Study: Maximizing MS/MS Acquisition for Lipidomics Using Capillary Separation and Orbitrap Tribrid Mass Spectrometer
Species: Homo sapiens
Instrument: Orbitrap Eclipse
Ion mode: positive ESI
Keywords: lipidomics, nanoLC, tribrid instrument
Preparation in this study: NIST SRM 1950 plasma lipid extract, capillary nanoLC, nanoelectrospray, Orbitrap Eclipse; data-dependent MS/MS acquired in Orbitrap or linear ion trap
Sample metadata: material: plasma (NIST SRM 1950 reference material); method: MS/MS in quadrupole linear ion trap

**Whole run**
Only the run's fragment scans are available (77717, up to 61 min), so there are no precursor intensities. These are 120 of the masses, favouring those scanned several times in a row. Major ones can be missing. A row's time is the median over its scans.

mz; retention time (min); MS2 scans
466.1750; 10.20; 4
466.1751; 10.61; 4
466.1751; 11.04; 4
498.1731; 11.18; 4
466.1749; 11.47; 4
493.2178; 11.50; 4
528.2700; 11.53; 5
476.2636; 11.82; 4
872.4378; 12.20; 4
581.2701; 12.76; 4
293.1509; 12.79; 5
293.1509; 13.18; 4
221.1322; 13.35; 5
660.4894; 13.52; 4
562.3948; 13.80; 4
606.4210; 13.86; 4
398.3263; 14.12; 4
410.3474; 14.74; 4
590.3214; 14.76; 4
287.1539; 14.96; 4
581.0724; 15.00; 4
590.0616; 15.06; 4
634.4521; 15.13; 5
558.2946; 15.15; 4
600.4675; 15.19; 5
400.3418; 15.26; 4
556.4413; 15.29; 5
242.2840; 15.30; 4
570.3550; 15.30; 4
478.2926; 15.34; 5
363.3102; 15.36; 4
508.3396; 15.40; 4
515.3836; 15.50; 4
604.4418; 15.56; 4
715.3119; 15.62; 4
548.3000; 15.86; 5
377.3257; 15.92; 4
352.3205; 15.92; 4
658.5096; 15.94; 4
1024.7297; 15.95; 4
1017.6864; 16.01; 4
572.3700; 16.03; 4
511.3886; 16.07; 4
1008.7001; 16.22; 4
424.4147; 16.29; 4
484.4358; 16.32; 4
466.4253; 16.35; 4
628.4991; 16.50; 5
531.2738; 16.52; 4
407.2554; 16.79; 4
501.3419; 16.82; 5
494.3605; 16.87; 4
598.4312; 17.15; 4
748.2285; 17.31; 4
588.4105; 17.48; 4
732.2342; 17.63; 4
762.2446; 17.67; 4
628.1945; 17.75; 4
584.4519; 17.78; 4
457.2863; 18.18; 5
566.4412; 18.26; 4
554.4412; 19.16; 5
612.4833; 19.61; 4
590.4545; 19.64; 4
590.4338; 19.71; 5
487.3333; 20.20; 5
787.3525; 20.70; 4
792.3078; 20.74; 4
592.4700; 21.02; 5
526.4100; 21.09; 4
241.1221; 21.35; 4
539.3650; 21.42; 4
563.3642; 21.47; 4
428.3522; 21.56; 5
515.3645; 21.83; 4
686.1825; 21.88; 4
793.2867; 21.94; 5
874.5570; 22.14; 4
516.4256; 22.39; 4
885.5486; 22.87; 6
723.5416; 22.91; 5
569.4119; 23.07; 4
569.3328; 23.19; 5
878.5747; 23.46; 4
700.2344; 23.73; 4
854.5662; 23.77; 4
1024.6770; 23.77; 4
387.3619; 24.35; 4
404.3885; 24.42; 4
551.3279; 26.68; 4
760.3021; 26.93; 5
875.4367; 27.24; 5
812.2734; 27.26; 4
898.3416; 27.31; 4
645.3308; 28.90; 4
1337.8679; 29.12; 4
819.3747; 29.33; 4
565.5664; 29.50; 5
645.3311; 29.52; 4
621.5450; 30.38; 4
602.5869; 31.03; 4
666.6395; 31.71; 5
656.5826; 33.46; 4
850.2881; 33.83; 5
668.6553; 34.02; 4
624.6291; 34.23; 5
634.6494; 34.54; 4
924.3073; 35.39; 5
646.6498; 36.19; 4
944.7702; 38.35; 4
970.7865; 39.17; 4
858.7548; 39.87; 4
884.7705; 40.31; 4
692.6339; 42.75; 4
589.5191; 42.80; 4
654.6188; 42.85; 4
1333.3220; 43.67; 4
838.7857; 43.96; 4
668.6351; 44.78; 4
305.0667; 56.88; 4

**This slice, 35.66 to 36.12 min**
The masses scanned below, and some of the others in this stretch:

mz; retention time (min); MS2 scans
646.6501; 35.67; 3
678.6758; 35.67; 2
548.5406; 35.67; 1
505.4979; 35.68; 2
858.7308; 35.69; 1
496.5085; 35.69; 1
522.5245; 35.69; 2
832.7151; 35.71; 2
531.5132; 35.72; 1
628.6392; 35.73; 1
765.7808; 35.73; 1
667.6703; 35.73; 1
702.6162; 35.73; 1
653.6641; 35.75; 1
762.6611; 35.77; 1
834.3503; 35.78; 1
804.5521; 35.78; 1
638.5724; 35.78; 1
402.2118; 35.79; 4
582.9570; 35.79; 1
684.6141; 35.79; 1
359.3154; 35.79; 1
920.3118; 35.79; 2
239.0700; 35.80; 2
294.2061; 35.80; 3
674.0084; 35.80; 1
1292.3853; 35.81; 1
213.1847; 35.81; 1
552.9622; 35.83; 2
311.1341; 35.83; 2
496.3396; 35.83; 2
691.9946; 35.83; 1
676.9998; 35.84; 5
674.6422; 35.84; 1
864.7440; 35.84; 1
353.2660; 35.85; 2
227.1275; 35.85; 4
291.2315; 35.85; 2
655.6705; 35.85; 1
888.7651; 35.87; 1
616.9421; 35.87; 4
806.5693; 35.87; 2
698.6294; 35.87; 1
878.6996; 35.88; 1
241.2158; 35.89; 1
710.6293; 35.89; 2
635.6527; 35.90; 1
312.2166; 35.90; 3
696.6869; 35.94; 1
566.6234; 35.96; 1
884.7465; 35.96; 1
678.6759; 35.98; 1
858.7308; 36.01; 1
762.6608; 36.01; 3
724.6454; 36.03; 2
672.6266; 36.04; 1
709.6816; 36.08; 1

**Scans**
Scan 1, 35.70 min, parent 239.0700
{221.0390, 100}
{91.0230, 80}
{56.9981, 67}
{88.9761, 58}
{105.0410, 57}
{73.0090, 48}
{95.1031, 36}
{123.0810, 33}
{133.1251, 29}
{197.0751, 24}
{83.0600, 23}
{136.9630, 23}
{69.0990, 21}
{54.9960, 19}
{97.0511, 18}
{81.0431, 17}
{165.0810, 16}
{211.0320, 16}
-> No formula scored well. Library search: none.

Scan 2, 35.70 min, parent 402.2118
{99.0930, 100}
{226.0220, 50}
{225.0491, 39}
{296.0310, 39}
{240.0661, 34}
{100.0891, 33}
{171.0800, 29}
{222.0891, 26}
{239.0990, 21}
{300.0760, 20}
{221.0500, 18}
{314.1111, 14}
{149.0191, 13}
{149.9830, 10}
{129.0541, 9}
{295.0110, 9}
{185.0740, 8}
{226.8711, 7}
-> Reads as siloxane background ion. A better scan would help confirm this. Confidence 0.93.

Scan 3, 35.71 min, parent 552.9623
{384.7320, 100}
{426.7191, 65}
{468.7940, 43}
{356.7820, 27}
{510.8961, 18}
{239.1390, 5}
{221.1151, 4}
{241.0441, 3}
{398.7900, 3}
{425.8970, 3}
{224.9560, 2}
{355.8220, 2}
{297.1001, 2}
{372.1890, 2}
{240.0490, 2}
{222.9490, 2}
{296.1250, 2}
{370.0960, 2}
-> Reads as inorganic or metal-containing ion. Confidence 0.65.

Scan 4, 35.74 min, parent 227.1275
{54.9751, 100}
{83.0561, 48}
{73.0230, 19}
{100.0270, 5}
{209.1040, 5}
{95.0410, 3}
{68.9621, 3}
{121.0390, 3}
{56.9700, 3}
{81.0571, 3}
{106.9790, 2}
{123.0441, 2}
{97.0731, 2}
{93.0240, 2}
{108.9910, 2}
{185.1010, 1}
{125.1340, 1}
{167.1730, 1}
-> Ion formula C12H19O4+; adduct and structure open. A better scan would help confirm this. Much of the strong signal is not assigned to this ion.

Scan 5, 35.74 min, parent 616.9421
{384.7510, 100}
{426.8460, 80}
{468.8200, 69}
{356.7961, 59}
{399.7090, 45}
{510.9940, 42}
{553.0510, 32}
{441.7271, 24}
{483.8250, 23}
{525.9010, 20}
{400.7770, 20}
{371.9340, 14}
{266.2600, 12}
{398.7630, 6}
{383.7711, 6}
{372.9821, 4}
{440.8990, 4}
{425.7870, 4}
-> Reads as inorganic or metal-containing ion. Confidence 0.65.

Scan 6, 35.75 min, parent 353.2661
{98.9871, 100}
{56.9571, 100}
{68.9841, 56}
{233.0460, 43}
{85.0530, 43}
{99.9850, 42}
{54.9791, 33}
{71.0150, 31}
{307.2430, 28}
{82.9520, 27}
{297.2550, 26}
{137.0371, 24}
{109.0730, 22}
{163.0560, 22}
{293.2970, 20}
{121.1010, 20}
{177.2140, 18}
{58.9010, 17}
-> No formula scored well. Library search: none.

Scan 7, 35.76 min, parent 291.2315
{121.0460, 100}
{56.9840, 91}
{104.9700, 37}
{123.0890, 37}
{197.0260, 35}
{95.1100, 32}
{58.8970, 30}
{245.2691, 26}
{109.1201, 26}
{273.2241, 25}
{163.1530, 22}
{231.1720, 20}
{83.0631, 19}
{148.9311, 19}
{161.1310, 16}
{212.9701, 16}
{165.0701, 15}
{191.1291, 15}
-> Ion formula probably C19H31O2+. Much of the strong signal is not assigned to this ion.

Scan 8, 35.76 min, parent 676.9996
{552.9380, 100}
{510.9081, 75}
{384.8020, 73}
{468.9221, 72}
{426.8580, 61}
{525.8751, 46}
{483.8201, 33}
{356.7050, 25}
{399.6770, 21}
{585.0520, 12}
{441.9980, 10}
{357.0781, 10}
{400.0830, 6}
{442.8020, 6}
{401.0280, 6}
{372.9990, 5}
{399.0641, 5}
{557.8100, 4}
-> Reads as inorganic or metal-containing ion. Confidence 0.65.

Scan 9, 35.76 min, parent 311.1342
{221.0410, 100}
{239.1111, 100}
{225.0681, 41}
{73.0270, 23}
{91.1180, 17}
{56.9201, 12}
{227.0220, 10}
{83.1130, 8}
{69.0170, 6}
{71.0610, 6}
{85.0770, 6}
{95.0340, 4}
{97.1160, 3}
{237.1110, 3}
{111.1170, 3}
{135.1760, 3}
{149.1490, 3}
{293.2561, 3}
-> Reads as siloxane background ion. A better scan would help confirm this. Confidence 0.93.

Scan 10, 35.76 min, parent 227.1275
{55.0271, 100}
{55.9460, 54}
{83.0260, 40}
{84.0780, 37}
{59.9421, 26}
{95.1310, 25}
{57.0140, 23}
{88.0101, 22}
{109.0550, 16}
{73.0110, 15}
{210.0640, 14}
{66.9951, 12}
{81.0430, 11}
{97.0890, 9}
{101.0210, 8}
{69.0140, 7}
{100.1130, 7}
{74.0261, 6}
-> Ion formula C12H19O4+; adduct and structure open. A better scan would help confirm this. Much of the strong signal is not assigned to this ion.

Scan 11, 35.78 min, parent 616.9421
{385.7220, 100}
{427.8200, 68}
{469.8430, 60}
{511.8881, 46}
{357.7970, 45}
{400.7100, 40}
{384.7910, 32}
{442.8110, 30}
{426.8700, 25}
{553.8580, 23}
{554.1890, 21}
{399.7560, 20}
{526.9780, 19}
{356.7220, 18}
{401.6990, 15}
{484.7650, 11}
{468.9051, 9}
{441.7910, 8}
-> Reads as inorganic or metal-containing ion. Confidence 0.65.

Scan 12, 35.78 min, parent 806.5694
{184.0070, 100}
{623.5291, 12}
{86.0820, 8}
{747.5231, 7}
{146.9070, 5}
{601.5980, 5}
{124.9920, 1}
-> Ion formula probably C46H81NO8P+. Confidence 0.75.

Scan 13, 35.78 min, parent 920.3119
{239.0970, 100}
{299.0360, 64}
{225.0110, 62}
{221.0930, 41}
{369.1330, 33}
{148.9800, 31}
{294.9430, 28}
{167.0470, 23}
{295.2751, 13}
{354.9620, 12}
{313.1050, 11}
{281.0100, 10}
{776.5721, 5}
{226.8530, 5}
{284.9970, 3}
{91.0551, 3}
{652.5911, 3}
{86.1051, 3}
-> Reads as siloxane background ion. A better scan would help confirm this. Confidence 0.93.

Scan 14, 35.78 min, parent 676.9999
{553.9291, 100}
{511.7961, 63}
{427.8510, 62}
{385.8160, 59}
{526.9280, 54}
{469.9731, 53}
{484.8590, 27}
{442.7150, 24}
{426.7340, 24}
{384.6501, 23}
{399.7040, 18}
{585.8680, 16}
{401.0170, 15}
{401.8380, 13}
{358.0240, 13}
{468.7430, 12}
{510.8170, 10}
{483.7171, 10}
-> Reads as inorganic or metal-containing ion. Confidence 0.65.

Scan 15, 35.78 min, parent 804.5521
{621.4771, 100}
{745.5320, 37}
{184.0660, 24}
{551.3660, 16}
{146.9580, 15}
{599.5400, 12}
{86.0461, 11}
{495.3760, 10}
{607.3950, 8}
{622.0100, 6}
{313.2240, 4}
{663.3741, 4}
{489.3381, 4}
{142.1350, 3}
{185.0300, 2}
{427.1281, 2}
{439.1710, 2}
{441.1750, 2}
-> Likely formula C44H80NO8P ([M+Na]+, ion C44H80NNaO8P+). Confidence 0.77. Likely class: Glycerophospholipids.
Peaks: 551.3660: C26H57NaO8P+

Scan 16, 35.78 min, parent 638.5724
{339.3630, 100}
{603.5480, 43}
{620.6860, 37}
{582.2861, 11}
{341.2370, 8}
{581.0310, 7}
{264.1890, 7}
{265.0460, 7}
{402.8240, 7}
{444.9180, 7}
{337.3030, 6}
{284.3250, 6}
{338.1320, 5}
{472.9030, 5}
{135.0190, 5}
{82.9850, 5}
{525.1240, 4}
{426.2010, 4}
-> Ion formula probably C39H76NO5+. A better scan would help confirm this.

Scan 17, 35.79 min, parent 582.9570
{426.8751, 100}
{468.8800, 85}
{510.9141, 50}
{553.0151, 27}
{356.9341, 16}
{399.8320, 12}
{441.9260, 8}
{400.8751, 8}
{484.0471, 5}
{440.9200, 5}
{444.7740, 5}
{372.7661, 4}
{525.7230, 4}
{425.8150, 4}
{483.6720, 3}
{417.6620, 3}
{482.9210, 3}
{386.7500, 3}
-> Reads as inorganic or metal-containing ion. Confidence 0.65.

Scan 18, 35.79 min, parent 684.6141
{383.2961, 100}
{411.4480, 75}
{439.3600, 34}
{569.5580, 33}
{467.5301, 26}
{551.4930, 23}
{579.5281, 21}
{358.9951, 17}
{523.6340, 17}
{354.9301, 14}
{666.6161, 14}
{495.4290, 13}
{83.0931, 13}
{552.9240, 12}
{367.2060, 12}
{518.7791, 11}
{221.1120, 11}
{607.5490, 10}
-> Ion formula probably C41H82NO6+.

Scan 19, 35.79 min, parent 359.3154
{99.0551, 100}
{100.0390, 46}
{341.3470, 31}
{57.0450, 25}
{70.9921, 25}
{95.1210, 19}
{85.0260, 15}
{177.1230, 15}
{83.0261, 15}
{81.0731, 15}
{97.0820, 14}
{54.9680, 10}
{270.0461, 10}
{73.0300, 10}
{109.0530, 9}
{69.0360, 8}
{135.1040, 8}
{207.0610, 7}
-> No formula scored well. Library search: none.

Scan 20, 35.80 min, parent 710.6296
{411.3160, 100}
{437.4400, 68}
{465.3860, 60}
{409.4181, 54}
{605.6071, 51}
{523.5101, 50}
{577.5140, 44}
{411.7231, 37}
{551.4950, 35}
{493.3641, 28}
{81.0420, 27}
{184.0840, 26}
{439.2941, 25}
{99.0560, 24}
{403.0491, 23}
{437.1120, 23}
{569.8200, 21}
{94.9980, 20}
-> Ion formula probably C43H84NO6+. Much of the strong signal is not assigned to this ion.

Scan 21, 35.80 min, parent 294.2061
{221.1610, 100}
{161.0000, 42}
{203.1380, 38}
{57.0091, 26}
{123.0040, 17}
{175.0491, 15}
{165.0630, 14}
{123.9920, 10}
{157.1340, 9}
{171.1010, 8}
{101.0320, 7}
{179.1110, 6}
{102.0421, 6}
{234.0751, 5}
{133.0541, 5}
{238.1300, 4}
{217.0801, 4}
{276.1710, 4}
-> Ion formula probably C17H28NO3+. Much of the strong signal is not assigned to this ion.

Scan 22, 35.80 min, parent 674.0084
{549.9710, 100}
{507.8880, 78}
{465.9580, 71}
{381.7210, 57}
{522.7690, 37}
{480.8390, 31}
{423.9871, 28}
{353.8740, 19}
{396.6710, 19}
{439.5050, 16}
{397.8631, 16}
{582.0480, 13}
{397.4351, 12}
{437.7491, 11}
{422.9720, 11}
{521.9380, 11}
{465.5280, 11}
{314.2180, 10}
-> Reads as inorganic or metal-containing ion. Confidence 0.65.

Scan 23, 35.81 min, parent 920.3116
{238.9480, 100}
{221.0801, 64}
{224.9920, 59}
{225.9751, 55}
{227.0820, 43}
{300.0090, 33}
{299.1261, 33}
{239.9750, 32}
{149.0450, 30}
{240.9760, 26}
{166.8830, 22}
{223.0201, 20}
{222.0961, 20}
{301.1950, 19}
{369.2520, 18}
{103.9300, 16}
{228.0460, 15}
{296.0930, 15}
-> Reads as siloxane background ion. A better scan would help confirm this. Confidence 0.93.

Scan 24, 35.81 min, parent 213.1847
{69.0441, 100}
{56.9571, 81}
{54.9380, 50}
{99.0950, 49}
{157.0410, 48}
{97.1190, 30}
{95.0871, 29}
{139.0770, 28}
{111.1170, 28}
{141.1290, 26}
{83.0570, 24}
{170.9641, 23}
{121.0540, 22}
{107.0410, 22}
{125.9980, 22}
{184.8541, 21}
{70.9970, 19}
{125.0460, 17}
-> Ion formula probably C13H25O2+. Much of the strong signal is not assigned to this ion.

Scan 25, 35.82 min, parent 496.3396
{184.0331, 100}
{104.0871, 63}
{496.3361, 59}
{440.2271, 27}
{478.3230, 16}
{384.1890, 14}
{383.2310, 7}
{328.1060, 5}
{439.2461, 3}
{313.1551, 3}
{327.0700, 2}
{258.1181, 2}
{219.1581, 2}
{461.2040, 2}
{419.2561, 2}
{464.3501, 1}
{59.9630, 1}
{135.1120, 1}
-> Ion formula probably C24H51NO7P+. A better scan would help confirm this. Much of the strong signal is not assigned to this ion.

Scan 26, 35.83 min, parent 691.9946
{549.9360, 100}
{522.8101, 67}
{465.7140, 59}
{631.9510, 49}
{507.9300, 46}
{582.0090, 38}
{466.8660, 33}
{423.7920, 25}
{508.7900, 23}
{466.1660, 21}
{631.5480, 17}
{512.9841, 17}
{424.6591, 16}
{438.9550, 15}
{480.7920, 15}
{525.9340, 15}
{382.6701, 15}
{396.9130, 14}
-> Reads as inorganic or metal-containing ion. Confidence 0.65.

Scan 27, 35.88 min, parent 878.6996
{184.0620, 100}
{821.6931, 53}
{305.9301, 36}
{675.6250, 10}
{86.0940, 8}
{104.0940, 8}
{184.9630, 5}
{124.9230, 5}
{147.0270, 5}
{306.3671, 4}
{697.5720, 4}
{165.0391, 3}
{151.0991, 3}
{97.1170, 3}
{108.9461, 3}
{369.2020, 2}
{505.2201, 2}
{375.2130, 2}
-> Ion formula probably C52H97NO7P+.

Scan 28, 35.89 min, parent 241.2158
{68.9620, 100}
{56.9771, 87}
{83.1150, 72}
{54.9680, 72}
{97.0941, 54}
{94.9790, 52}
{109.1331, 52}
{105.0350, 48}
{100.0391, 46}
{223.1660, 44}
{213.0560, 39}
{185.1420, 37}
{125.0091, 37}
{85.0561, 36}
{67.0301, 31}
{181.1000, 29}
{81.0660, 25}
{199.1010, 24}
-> No formula scored well. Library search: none.

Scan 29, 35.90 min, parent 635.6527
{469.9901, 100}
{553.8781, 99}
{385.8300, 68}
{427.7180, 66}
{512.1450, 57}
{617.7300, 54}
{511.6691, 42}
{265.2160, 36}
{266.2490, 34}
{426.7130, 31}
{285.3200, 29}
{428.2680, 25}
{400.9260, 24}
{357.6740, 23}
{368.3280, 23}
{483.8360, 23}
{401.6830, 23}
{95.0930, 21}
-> Reads as inorganic or metal-containing ion. Confidence 0.65.

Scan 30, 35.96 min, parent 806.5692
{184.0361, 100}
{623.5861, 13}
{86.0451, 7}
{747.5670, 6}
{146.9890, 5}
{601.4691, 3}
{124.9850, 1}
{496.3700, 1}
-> Likely formula C46H80NO8P ([M+H]+, ion C46H81NO8P+). Confidence 0.75. Likely class: Glycerophospholipids.
Peaks: 184.0361: C4H11NO5P+ | 747.5670: C45H80O6P+ (CHNO2 lost)

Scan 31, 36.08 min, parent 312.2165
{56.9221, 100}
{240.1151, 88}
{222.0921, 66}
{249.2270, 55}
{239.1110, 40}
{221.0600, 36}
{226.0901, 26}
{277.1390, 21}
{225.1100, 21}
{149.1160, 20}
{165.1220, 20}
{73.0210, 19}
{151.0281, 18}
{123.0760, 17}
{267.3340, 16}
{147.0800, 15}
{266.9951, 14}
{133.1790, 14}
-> Ion formula probably C17H30NO4+. A better scan would help confirm this. Much of the strong signal is not assigned to this ion.

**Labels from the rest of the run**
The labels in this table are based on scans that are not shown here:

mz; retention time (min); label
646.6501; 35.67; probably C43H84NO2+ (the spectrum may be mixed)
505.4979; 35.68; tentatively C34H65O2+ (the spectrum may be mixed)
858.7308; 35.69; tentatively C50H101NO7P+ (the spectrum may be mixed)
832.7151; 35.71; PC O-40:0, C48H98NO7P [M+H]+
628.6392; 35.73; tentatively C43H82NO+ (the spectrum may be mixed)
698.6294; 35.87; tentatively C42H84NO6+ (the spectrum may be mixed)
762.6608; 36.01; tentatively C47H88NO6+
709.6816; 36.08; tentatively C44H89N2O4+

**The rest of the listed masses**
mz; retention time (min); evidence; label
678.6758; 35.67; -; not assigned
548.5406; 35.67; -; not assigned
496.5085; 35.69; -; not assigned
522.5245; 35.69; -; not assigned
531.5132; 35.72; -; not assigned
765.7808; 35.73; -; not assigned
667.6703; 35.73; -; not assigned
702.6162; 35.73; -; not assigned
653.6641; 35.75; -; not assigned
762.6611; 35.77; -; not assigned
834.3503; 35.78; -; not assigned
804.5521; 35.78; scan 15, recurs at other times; probably C44H80NO8P [M+Na]+ (perhaps background, or a peak's tail)
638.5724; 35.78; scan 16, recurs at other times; tentatively C39H76NO5+ (perhaps background, or a peak's tail)
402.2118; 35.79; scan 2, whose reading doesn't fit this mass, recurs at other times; not assigned (perhaps background, or a peak's tail)
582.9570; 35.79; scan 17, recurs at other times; probably an inorganic or metal-containing ion (perhaps background, or a peak's tail)
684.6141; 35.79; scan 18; tentatively C41H82NO6+
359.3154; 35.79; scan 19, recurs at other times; not assigned (perhaps background, or a peak's tail)
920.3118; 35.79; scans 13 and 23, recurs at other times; probably a siloxane background ion (perhaps background, or a peak's tail)
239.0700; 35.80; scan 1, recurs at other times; not assigned (perhaps background, or a peak's tail)
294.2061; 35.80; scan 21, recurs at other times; tentatively C17H28NO3+ (the spectrum may be mixed) (perhaps background, or a peak's tail)
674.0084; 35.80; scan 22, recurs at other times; probably an inorganic or metal-containing ion (perhaps background, or a peak's tail)
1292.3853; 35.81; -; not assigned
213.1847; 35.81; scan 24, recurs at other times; tentatively C13H25O2+ (the spectrum may be mixed) (perhaps background, or a peak's tail)
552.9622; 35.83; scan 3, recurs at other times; probably an inorganic or metal-containing ion (perhaps background, or a peak's tail)
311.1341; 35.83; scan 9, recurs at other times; probably a siloxane background ion (perhaps background, or a peak's tail)
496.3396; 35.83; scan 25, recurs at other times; tentatively C24H51NO7P+ (the spectrum may be mixed) (perhaps background, or a peak's tail)
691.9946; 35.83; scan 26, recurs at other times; probably an inorganic or metal-containing ion (perhaps background, or a peak's tail)
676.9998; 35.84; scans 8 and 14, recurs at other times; probably an inorganic or metal-containing ion (perhaps background, or a peak's tail)
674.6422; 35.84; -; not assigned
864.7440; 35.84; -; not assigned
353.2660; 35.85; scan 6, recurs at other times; not assigned (perhaps background, or a peak's tail)
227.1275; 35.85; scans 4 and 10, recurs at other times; probably C12H19O4+ (the spectrum may be mixed) (perhaps background, or a peak's tail)
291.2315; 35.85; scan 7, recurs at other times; tentatively C19H31O2+ (the spectrum may be mixed) (perhaps background, or a peak's tail)
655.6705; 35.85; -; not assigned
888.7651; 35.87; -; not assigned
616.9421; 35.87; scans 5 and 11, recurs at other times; probably an inorganic or metal-containing ion (perhaps background, or a peak's tail)
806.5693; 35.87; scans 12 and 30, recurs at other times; probably C46H80NO8P [M+H]+ (perhaps background, or a peak's tail)
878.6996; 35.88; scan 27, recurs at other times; tentatively C52H97NO7P+ (perhaps background, or a peak's tail)
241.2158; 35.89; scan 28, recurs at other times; not assigned (perhaps background, or a peak's tail)
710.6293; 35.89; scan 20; tentatively C43H84NO6+ (the spectrum may be mixed)
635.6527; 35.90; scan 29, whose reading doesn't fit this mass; not assigned
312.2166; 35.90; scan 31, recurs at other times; tentatively C17H30NO4+ (the spectrum may be mixed) (perhaps background, or a peak's tail)
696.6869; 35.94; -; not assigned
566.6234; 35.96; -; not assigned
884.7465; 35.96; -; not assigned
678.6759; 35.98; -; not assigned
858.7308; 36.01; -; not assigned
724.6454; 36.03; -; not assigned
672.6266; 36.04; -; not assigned